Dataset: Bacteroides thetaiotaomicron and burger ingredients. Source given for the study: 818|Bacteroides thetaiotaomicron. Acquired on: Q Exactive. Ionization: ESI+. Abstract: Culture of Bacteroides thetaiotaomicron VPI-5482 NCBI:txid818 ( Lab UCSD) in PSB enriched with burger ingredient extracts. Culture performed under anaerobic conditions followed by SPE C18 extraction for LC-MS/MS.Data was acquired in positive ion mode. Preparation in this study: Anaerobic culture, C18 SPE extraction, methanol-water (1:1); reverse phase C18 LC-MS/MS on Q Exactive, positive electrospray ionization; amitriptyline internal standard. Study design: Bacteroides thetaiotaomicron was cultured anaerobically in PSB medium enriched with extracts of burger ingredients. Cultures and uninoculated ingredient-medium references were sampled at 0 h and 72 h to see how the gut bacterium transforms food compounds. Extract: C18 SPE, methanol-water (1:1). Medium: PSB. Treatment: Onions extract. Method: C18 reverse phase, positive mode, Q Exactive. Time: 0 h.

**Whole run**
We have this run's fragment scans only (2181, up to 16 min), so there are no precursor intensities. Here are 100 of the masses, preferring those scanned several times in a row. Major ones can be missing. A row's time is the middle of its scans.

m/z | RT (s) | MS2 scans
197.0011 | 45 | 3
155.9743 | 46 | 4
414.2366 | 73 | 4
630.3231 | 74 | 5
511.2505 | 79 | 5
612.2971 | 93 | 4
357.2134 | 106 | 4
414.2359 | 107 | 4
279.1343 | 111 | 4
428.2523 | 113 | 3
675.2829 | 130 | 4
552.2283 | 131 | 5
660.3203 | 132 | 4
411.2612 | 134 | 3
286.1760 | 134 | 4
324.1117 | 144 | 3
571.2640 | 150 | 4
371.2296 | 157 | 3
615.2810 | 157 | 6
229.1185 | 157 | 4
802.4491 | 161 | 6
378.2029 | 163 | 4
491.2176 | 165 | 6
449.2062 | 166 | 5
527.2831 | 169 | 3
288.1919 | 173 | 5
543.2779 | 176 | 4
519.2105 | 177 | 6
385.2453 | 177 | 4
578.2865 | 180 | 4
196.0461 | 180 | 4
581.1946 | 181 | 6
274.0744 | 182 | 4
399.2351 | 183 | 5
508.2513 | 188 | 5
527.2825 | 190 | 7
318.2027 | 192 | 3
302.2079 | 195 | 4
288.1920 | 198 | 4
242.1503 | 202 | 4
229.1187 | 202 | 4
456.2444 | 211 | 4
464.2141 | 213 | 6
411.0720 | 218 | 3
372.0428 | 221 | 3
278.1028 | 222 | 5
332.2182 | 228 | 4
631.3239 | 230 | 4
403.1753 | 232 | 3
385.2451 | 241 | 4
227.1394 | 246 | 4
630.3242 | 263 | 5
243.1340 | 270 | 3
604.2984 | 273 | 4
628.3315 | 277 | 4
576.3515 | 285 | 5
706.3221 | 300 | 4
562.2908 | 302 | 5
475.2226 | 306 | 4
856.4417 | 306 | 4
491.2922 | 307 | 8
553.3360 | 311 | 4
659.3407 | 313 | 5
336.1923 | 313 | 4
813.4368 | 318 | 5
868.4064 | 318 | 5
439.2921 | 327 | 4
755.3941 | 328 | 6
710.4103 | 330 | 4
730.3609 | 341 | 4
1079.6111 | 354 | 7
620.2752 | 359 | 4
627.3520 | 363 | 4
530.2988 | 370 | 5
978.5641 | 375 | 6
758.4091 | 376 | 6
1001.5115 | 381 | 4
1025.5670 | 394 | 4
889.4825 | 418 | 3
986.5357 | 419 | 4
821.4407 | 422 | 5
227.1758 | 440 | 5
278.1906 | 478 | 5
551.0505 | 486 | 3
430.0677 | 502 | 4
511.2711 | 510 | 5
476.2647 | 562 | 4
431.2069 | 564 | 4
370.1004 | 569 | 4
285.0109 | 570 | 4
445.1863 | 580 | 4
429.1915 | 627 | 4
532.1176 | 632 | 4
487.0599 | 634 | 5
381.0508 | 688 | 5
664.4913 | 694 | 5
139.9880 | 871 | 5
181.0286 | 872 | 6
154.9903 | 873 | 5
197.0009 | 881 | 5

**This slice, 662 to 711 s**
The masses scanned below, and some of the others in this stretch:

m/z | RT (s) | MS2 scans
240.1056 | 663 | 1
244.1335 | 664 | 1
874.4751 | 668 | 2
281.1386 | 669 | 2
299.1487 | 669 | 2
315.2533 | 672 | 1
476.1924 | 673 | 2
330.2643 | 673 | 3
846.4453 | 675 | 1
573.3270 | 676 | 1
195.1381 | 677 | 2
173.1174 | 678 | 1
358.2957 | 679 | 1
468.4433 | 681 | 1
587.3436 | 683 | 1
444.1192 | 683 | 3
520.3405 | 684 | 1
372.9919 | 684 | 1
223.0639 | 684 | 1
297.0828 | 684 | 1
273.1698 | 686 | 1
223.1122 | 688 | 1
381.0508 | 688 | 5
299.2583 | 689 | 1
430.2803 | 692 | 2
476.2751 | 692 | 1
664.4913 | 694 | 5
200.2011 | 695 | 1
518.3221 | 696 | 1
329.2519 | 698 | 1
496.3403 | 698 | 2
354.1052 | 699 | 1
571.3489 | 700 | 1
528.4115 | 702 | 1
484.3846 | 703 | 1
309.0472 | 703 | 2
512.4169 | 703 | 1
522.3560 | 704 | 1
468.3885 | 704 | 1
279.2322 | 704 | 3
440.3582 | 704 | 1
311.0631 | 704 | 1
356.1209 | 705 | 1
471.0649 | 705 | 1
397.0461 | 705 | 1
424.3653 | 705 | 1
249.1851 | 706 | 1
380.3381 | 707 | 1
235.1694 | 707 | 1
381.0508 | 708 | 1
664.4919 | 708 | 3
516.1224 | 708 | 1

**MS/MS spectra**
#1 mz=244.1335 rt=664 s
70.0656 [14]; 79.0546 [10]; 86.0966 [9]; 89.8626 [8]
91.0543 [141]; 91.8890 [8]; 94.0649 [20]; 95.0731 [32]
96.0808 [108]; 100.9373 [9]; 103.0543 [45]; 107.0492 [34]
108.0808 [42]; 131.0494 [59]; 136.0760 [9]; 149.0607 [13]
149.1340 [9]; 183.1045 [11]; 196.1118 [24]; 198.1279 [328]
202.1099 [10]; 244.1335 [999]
[M+H]+ of C15H17NO2; best candidate, uncertain: 2-(2,5-dimethylpyrrol-1-yl)-3-phenylpropanoic acid, Cc1ccc(C)n1C(Cc1ccccc1)C(=O)O. Confidence 0.57. Class: Phenylpropanoic acids.
Peak formulas, by exact mass: 70.0656: C4H8N+; 91.0543: C7H7+; 94.0649: C6H8N+; 96.0808: C6H10N+; 103.0543: C8H7+; 107.0492: C7H7O+; 108.0808: C7H10N+; 131.0494: C9H7O+; 196.1118: C14H14N+; 198.1279: C14H16N+; 244.1335: C15H18NO2+ (precursor)
Structure candidates for C15H17NO2 [M+H]+, most likely first: 2-(2,5-dimethylpyrrol-1-yl)-3-phenylpropanoic acid, Cc1ccc(C)n1C(Cc1ccccc1)C(=O)O (0.57); 2-(3,4-dimethylpyrrol-1-yl)-3-phenylpropanoic acid, Cc1cn(C(Cc2ccccc2)C(=O)O)cc1C (0.03); other (0.40)

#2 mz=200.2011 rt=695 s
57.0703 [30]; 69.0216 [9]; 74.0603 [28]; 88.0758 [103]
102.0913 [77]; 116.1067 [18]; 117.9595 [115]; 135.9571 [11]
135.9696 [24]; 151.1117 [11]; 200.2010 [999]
C12H26NO+; most likely C12H25NO as [M+H]+. No structure assigned. Confidence 0.92. Class: Fatty Acyls.
Peak formulas, by exact mass: 57.0703: C4H9+; 74.0603: C3H8NO+; 88.0758: C4H10NO+; 102.0913: C5H12NO+; 116.1067: C6H14NO+; 200.2010: C12H26NO+ (precursor)
Structure candidates for C12H25NO [M+H]+, most likely first: Dodecanamide, CCCCCCCCCCCC(N)=O (0.38); N,N-Dimethyldecanamide, CCCCCCCCCC(=O)N(C)C (0.06); other (0.56)

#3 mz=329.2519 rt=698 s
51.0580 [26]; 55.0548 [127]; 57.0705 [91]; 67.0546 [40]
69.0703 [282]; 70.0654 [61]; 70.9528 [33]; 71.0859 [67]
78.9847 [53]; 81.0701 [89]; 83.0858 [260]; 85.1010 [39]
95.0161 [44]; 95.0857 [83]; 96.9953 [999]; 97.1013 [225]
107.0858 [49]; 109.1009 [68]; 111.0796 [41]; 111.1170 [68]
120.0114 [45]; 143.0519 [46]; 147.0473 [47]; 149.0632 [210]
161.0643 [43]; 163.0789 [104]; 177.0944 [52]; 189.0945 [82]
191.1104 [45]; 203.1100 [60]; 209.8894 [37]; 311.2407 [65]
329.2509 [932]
Ion formula probably C18H34NO4+. What was isolated is the M+1 isotope of that ion.

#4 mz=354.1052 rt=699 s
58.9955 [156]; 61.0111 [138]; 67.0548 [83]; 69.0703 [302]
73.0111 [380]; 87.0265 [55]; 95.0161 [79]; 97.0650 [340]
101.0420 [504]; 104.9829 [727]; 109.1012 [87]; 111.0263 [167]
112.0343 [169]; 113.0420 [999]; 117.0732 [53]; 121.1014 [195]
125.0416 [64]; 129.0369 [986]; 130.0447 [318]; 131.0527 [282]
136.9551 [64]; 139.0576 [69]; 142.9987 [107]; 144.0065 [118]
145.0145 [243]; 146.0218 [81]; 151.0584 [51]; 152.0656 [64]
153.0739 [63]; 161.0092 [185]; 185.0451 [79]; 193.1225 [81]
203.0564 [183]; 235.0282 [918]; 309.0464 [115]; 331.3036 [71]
Precursor loses C2H7N to 309.0464. Low-mass fragments fit 121.1014 C9H13+, 109.1012 C8H13+, 97.0650 C6H9O+, 69.0703 C5H9+, 67.0548 C5H7+. No formula scored well. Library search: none.

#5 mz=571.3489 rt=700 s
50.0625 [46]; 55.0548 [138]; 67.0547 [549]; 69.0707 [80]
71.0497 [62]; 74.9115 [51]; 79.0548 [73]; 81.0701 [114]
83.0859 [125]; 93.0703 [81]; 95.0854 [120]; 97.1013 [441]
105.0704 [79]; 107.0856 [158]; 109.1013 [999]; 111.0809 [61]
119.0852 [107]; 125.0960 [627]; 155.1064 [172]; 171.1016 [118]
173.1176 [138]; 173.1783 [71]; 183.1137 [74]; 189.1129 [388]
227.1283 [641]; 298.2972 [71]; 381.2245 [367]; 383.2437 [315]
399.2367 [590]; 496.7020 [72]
Ion formula probably C30H51O10+.
Peak formulas, by exact mass: 55.0548: C4H7+; 67.0547: C5H7+; 69.0707: C5H9+; 71.0497: C4H7O+; 79.0548: C6H7+; 81.0701: C6H9+; 83.0859: C6H11+; 93.0703: C7H9+; 95.0854: C7H11+; 97.1013: C7H13+; 105.0704: C8H9+; 107.0856: C8H11+; 109.1013: C8H13+; 111.0809: C7H11O+; 119.0852: C9H11+; 125.0960: C8H13O+; 155.1064: C9H15O2+; 171.1016: C9H15O3+; 173.1176: C9H17O3+; 189.1129: C9H17O4+; 227.1283: C12H19O4+; 383.2437: C21H35O6+

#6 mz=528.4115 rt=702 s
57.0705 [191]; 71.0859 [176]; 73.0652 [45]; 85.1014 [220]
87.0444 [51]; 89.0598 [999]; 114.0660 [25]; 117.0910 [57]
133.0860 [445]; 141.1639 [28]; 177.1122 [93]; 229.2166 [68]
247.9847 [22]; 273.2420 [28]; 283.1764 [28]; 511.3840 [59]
Likely CCCCCCCCCCOCCOCCOCCOCCOCCOCCOCCOCCO or a close isomer (C26H54O9, [M+NH4]+). Confidence 0.71. Class: Organooxygen compounds.
Peak formulas, by exact mass: 57.0705: C4H9+; 71.0859: C5H11+; 73.0652: C4H9O+; 85.1014: C6H13+; 87.0444: C4H7O2+; 89.0598: C4H9O2+; 117.0910: C6H13O2+; 133.0860: C6H13O3+; 177.1122: C8H17O4+; 229.2166: C14H29O2+; 511.3840: C26H55O9+

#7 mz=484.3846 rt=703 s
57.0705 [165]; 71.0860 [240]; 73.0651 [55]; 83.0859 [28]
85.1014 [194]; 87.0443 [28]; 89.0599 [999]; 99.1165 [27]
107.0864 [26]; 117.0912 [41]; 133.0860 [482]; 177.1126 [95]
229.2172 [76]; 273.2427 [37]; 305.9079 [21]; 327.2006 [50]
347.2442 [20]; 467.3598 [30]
Tentatively CCCCCCCCCCOCCOCCOCCOCCOCCOCCOCCO or a related isomer (C24H50O8, [M+NH4]+). Confidence 0.67. Class: Organooxygen compounds.
Peak formulas, by exact mass: 57.0705: C4H9+; 71.0860: C5H11+; 73.0651: C4H9O+; 85.1014: C6H13+; 89.0599: C4H9O2+; 117.0912: C6H13O2+; 133.0860: C6H13O3+; 177.1126: C8H17O4+; 229.2172: C14H29O2+

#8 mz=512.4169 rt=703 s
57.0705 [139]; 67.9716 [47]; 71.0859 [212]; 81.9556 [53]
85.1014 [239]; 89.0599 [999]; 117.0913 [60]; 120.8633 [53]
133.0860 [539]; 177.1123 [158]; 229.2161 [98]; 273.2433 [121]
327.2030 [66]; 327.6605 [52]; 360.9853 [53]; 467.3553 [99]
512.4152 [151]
Likely Dodecylheptaglycol, CCCCCCCCCCCCOCCOCCOCCOCCOCCOCCOCCO or a close isomer (C26H54O8, [M+NH4]+). Confidence 0.71. Class: Organooxygen compounds.
Peak formulas, by exact mass: 57.0705: C4H9+; 71.0859: C5H11+; 85.1014: C6H13+; 89.0599: C4H9O2+; 117.0913: C6H13O2+; 133.0860: C6H13O3+; 177.1123: C8H17O4+; 229.2161: C14H29O2+; 273.2433: C16H33O3+; 512.4152: C26H58NO8+ (precursor)

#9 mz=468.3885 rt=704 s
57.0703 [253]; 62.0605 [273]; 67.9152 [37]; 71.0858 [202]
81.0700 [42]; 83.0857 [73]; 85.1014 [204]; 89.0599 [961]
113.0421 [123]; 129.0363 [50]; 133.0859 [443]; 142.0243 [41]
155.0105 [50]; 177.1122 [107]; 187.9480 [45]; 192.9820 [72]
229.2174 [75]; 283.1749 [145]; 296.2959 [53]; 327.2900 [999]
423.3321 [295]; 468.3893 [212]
Ion formula probably C24H54NO7+. Confidence 0.90.
Peak formulas, by exact mass: 57.0703: C4H9+; 71.0858: C5H11+; 81.0700: C6H9+; 83.0857: C6H11+; 85.1014: C6H13+; 229.2174: C14H29O2+; 283.1749: C12H27O7+; 423.3321: C22H47O7+; 468.3893: C24H54NO7+ (precursor)

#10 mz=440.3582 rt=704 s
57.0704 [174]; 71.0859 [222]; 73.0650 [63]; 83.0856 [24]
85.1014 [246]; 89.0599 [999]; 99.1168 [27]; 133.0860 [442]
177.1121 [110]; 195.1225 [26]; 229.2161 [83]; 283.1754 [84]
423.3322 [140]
Tentatively CCCCCCCCCCOCCOCCOCCOCCOCCOCCO or a related isomer (C22H46O7, [M+NH4]+). Confidence 0.64. Class: Organooxygen compounds.
Peak formulas, by exact mass: 57.0704: C4H9+; 71.0859: C5H11+; 73.0650: C4H9O+; 85.1014: C6H13+; 89.0599: C4H9O2+; 133.0860: C6H13O3+; 177.1121: C8H17O4+; 229.2161: C14H29O2+; 283.1754: C12H27O7+; 423.3322: C22H47O7+

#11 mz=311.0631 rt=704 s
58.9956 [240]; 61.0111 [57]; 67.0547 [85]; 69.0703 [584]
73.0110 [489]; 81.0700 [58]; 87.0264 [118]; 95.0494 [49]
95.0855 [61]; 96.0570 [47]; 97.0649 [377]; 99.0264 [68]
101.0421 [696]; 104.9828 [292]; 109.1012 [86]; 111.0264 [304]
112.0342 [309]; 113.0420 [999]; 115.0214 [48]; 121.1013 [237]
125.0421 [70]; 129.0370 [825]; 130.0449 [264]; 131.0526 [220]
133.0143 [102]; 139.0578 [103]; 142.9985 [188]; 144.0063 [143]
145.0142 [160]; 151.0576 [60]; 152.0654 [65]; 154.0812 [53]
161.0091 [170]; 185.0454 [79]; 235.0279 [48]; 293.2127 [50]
Low-mass fragments fit 109.1012 C8H13+, 97.0649 C6H9O+, 95.0855 C7H11+, 81.0700 C6H9+, 69.0703 C5H9+, 67.0547 C5H7+. No formula scored well. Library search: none.

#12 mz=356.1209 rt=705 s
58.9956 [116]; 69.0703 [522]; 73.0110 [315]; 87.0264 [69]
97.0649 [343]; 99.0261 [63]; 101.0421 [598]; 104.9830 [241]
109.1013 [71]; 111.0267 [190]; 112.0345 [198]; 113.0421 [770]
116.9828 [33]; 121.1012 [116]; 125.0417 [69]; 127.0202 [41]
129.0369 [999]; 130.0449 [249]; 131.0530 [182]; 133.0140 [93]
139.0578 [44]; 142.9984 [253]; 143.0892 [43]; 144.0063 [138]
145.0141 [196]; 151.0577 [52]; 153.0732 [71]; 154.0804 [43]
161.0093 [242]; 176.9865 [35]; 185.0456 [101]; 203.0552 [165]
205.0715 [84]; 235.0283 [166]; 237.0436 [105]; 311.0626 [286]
Precursor loses C2H7N to 311.0626. Low-mass fragments fit 121.1012 C9H13+, 109.1013 C8H13+, 97.0649 C6H9O+, 69.0703 C5H9+. Ranked ion formulas (unconfirmed): C13H26NO6S2+ 0.11. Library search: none.

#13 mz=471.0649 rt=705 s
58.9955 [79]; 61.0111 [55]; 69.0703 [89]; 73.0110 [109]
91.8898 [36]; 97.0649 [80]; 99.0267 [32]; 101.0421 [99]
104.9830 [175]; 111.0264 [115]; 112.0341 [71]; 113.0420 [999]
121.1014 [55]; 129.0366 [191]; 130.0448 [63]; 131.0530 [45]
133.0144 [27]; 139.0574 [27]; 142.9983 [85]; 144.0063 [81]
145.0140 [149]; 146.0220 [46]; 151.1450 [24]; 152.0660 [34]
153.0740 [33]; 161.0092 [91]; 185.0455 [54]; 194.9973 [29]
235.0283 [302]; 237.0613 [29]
Low-mass fragments fit 121.1014 C9H13+, 97.0649 C6H9O+, 69.0703 C5H9+. No formula scored well. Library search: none.

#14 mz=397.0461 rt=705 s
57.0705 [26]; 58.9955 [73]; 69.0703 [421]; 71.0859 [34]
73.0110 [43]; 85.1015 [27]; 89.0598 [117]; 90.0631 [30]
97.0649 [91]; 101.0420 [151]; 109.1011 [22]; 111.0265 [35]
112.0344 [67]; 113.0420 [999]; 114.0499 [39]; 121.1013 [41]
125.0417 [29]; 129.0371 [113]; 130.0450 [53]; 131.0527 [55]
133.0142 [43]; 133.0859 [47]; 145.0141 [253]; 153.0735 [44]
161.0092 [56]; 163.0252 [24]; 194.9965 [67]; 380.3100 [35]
Low-mass fragments fit 97.0649 C6H9O+, 89.0598 C4H9O2+, 69.0703 C5H9+. Ranked ion formulas (unconfirmed): C10H21O12S2+ 0.14. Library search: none.

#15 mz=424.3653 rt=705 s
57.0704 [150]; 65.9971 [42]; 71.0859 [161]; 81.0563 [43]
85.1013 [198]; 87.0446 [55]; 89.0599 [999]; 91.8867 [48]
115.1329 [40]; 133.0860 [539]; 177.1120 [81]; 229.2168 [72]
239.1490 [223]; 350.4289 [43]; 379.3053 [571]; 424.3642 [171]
Tentatively Laureth-5, CCCCCCCCCCCCOCCOCCOCCOCCOCCO or a related isomer (C22H46O6, [M+NH4]+). Confidence 0.68. Class: Organooxygen compounds.
Peak formulas, by exact mass: 57.0704: C4H9+; 71.0859: C5H11+; 85.1013: C6H13+; 87.0446: C4H7O2+; 229.2168: C14H29O2+; 239.1490: C10H23O6+; 379.3053: C20H43O6+; 424.3642: C22H50NO6+ (precursor)

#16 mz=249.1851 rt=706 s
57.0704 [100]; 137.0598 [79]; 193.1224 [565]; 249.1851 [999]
Likely 3',5'-Bis(tert-butyl)-4'-hydroxyacetophenone, CC(=O)c1cc(C(C)(C)C)c(O)c(C(C)(C)C)c1 (C16H24O2, [M+H]+). Confidence 0.76.
Peak formulas, by exact mass: 57.0704: C4H9+; 137.0598: C8H9O2+; 193.1224: C12H17O2+; 249.1851: C16H25O2+ (precursor)
Structure candidates for C16H24O2 [M+H]+, most likely first: 3',5'-Bis(tert-butyl)-4'-hydroxyacetophenone, CC(=O)c1cc(C(C)(C)C)c(O)c(C(C)(C)C)c1 (0.76); 1-(3,5-ditert-butyl-2-hydroxyphenyl)ethanone, CC(=O)c1cc(C(C)(C)C)cc(C(C)(C)C)c1O (0.03); 7-tert-butyl-2,2,8-trimethyl-3,4-dihydrochromen-6-ol, Cc1c2c(cc(O)c1C(C)(C)C)CCC(C)(C)O2 (0.03); other (0.18)

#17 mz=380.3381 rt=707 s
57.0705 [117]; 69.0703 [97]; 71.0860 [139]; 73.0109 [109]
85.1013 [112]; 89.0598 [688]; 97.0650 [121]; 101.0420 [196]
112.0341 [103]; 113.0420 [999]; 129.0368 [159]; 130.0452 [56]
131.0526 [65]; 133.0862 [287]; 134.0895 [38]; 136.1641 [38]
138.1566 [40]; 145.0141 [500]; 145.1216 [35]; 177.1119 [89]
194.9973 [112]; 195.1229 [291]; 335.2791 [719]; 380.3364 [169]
Composition C20H46NO5+; not identified further. Confidence 0.92. Class: Organooxygen compounds. This scan alone may not settle the call.
Peak formulas, by exact mass: 57.0705: C4H9+; 69.0703: C5H9+; 71.0860: C5H11+; 85.1013: C6H13+; 97.0650: C6H9O+; 195.1229: C8H19O5+; 335.2791: C18H39O5+; 380.3364: C20H46NO5+ (precursor)

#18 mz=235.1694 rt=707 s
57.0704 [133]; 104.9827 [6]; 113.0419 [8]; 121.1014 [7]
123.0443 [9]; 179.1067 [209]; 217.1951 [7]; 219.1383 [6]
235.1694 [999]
Likely 3,5-Ditert-butyl-4-hydroxybenzaldehyde, CC(C)(C)c1cc(C=O)cc(C(C)(C)C)c1O (C15H22O2, [M+H]+). Confidence 0.88.
Peak formulas, by exact mass: 57.0704: C4H9+; 123.0443: C7H7O2+; 179.1067: C11H15O2+; 235.1694: C15H23O2+ (precursor)
Structure candidates for C15H22O2 [M+H]+, most likely first: 3,5-Ditert-butyl-4-hydroxybenzaldehyde, CC(C)(C)c1cc(C=O)cc(C(C)(C)C)c1O (0.88); 3,5-Di-tert-butylsalicylaldehyde, CC(C)(C)c1cc(C=O)c(O)c(C(C)(C)C)c1 (0.06); other (0.06)

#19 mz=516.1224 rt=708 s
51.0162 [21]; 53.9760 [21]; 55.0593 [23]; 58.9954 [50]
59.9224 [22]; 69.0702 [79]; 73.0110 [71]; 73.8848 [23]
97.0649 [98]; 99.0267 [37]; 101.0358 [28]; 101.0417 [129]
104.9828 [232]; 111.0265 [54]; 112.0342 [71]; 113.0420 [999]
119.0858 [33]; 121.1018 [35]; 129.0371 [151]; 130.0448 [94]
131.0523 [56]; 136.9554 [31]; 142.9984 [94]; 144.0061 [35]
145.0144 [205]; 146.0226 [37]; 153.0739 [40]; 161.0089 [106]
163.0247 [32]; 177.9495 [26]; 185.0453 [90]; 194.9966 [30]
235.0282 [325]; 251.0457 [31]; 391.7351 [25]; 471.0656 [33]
Low-mass fragments fit 97.0649 C6H9O+, 69.0702 C5H9+. No formula scored well. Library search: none.

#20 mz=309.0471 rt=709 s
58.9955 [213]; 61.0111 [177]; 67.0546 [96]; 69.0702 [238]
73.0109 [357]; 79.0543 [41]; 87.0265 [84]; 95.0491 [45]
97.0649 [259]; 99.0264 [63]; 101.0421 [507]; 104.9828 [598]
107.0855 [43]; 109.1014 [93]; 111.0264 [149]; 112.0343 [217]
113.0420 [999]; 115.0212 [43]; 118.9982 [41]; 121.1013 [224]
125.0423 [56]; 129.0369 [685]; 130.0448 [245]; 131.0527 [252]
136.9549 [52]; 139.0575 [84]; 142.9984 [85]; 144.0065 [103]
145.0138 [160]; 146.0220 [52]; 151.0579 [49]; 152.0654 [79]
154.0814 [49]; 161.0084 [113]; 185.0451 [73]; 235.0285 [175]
Low-mass fragments fit 145.0138 C5H5O5+, 97.0649 C6H9O+, 69.0702 C5H9+, 67.0546 C5H7+. Ranked ion formulas (unconfirmed): C11H17O6S2+ 0.23. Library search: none.

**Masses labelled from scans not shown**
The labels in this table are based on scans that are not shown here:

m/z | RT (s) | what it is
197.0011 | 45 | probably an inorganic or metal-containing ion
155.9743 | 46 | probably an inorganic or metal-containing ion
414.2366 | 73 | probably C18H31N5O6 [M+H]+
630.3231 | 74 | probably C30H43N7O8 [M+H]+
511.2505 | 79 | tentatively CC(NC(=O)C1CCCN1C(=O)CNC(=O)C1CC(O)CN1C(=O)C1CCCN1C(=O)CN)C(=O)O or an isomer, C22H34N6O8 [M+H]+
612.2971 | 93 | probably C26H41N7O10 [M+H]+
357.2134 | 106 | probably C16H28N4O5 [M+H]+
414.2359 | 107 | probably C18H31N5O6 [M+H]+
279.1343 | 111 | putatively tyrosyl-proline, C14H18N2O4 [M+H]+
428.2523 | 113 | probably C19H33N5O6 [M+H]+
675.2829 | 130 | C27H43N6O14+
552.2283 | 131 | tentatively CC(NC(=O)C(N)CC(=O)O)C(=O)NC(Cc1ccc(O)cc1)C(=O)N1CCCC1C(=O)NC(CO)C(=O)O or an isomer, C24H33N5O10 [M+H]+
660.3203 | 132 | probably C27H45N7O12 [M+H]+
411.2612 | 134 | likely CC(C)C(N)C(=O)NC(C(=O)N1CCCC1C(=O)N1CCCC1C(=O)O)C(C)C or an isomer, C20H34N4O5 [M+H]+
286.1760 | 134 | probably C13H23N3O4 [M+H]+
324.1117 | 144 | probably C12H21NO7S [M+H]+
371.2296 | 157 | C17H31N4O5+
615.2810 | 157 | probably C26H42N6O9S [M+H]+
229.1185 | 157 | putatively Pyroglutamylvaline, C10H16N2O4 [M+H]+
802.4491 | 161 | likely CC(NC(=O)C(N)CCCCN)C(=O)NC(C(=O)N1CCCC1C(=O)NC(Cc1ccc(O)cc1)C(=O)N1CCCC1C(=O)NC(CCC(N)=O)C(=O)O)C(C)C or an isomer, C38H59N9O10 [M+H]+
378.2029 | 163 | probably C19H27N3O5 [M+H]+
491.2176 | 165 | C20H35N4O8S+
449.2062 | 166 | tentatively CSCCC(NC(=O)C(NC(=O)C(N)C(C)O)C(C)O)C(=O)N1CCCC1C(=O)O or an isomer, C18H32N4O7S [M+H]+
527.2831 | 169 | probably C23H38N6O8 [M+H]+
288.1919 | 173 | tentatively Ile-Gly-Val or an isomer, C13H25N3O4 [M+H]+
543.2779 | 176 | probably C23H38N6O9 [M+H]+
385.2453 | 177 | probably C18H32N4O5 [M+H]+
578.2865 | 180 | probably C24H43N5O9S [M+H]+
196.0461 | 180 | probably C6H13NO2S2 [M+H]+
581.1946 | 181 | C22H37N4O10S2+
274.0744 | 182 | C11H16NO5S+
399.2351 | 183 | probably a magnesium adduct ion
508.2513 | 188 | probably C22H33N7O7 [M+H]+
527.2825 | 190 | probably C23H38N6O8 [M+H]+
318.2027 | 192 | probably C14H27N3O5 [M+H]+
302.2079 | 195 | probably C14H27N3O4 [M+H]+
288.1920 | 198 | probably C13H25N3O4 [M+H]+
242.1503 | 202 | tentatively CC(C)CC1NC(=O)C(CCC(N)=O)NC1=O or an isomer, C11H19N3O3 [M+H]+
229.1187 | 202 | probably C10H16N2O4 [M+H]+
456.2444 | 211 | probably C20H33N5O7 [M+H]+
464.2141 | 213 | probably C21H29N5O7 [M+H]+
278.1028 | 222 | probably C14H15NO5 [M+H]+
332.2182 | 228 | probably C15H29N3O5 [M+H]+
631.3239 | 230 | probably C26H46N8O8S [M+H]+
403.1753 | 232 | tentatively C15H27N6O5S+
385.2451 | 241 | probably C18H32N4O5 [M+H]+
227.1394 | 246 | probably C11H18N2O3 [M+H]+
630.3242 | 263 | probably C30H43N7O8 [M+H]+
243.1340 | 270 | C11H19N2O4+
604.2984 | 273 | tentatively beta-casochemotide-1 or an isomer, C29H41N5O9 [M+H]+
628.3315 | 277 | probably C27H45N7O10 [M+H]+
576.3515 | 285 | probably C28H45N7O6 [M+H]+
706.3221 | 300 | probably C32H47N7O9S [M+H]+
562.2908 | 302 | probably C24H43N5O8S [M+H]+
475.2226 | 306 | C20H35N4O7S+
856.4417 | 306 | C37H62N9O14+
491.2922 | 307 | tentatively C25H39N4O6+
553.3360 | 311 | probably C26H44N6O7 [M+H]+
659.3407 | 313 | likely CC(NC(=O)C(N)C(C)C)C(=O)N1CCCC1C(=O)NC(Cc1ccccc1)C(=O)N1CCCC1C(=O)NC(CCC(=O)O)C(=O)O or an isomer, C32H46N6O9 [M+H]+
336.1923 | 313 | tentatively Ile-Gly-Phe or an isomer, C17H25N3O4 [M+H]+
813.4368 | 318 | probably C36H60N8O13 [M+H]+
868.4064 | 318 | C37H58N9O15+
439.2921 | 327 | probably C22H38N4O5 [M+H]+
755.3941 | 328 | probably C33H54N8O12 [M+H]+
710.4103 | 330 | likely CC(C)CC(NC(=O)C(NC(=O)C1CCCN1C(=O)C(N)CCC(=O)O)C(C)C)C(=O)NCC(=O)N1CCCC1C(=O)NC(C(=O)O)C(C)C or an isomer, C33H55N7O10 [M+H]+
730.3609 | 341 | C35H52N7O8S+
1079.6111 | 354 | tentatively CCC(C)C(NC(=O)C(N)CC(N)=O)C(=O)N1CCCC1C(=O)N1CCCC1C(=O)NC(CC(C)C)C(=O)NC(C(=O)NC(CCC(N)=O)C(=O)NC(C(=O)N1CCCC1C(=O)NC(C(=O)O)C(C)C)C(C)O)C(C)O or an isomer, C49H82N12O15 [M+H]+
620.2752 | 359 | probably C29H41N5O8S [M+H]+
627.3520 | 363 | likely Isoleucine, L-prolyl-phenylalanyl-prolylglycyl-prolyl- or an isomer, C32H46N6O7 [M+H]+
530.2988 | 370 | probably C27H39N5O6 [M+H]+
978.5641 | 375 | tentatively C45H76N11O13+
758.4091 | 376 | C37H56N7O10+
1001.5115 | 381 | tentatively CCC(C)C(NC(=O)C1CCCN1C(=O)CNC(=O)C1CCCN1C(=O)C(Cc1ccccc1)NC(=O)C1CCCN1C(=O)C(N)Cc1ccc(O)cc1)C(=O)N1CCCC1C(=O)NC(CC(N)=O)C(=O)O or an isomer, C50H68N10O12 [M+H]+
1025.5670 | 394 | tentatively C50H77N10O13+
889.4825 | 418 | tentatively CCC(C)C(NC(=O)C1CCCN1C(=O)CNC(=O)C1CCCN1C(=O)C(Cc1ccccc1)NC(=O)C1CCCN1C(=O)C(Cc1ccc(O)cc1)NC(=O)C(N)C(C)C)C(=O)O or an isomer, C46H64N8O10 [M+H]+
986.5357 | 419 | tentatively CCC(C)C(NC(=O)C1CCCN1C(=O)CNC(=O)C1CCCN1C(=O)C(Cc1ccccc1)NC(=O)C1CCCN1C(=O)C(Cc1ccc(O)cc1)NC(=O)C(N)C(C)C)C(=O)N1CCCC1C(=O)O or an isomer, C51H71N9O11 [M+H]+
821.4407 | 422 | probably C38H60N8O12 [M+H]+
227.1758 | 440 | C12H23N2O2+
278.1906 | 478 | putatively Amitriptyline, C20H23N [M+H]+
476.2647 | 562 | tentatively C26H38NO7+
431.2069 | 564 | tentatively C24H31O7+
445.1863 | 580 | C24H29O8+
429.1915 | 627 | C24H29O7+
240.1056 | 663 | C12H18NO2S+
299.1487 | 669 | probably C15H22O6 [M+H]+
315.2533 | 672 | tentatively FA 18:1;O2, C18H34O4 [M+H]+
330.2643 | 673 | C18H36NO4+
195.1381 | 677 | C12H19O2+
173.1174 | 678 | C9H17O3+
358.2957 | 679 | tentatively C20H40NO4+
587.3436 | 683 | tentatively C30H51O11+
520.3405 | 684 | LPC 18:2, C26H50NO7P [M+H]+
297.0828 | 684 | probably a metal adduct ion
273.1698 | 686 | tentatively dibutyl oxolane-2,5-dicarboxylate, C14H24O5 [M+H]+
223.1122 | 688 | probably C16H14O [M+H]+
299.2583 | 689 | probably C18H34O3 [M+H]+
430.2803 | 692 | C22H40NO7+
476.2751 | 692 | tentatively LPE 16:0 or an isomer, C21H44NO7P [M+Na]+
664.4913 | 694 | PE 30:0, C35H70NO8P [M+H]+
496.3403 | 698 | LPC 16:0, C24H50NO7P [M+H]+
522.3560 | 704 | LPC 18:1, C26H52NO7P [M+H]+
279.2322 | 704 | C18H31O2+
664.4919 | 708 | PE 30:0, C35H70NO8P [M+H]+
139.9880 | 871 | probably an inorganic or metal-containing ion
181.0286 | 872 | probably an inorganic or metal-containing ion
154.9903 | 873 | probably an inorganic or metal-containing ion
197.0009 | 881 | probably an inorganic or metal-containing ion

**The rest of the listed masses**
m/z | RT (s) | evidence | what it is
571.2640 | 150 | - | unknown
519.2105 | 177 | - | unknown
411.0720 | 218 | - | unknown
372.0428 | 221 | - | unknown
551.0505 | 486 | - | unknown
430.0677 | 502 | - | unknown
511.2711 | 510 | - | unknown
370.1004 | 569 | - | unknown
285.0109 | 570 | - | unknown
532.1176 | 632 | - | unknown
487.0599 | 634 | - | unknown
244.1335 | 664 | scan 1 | tentatively 2-(2,5-dimethylpyrrol-1-yl)-3-phenylpropanoic acid, C15H17NO2 [M+H]+
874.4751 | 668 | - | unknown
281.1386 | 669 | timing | probably [M+H-H2O]+ of the molecule that gives 299.1487 (C15H22O6)
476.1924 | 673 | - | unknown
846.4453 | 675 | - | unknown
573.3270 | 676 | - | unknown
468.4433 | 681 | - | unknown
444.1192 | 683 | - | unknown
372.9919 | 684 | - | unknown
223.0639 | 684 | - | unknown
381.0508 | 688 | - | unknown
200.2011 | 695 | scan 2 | probably C12H25NO [M+H]+
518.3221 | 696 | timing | probably [M+Na]+ of the molecule that gives 496.3403 (LPC 16:0)
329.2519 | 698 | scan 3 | perhaps an isotope peak of C18H34NO4+
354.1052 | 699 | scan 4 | unknown
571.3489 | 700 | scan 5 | tentatively C30H51O10+
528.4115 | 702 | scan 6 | likely CCCCCCCCCCOCCOCCOCCOCCOCCOCCOCCOCCO or an isomer, C26H54O9 [M+NH4]+, usually a lab contaminant
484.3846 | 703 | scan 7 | tentatively CCCCCCCCCCOCCOCCOCCOCCOCCOCCOCCO or an isomer, C24H50O8 [M+NH4]+, usually a lab contaminant
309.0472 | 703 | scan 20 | unknown
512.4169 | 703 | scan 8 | likely Dodecylheptaglycol or an isomer, C26H54O8 [M+NH4]+, usually a lab contaminant
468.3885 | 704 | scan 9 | tentatively C24H54NO7+
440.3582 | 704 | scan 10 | tentatively CCCCCCCCCCOCCOCCOCCOCCOCCOCCO or an isomer, C22H46O7 [M+NH4]+, usually a lab contaminant
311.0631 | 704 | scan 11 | unknown
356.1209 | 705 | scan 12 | unknown
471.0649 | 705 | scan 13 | unknown
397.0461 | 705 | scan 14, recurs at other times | unknown (perhaps background, or a peak's tail)
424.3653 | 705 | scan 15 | tentatively Laureth-5 or an isomer, C22H46O6 [M+NH4]+, usually a lab contaminant
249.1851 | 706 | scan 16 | likely 3',5'-Bis(tert-butyl)-4'-hydroxyacetophenone, C16H24O2 [M+H]+, usually a lab contaminant
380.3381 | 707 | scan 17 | probably C20H46NO5+
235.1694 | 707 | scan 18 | likely 3,5-Ditert-butyl-4-hydroxybenzaldehyde, C15H22O2 [M+H]+, usually a lab contaminant
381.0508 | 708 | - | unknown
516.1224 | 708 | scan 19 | unknown

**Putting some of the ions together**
- At 669 s, 2 masses probably come from one molecule, C15H22O6: 299.1487 [M+H]+ and 281.1386 [M+H-H2O]+.
- At 698 s, 2 masses probably come from one molecule, LPC 16:0 (C24H50NO7P): 496.3403 [M+H]+ and 518.3221 [M+Na]+.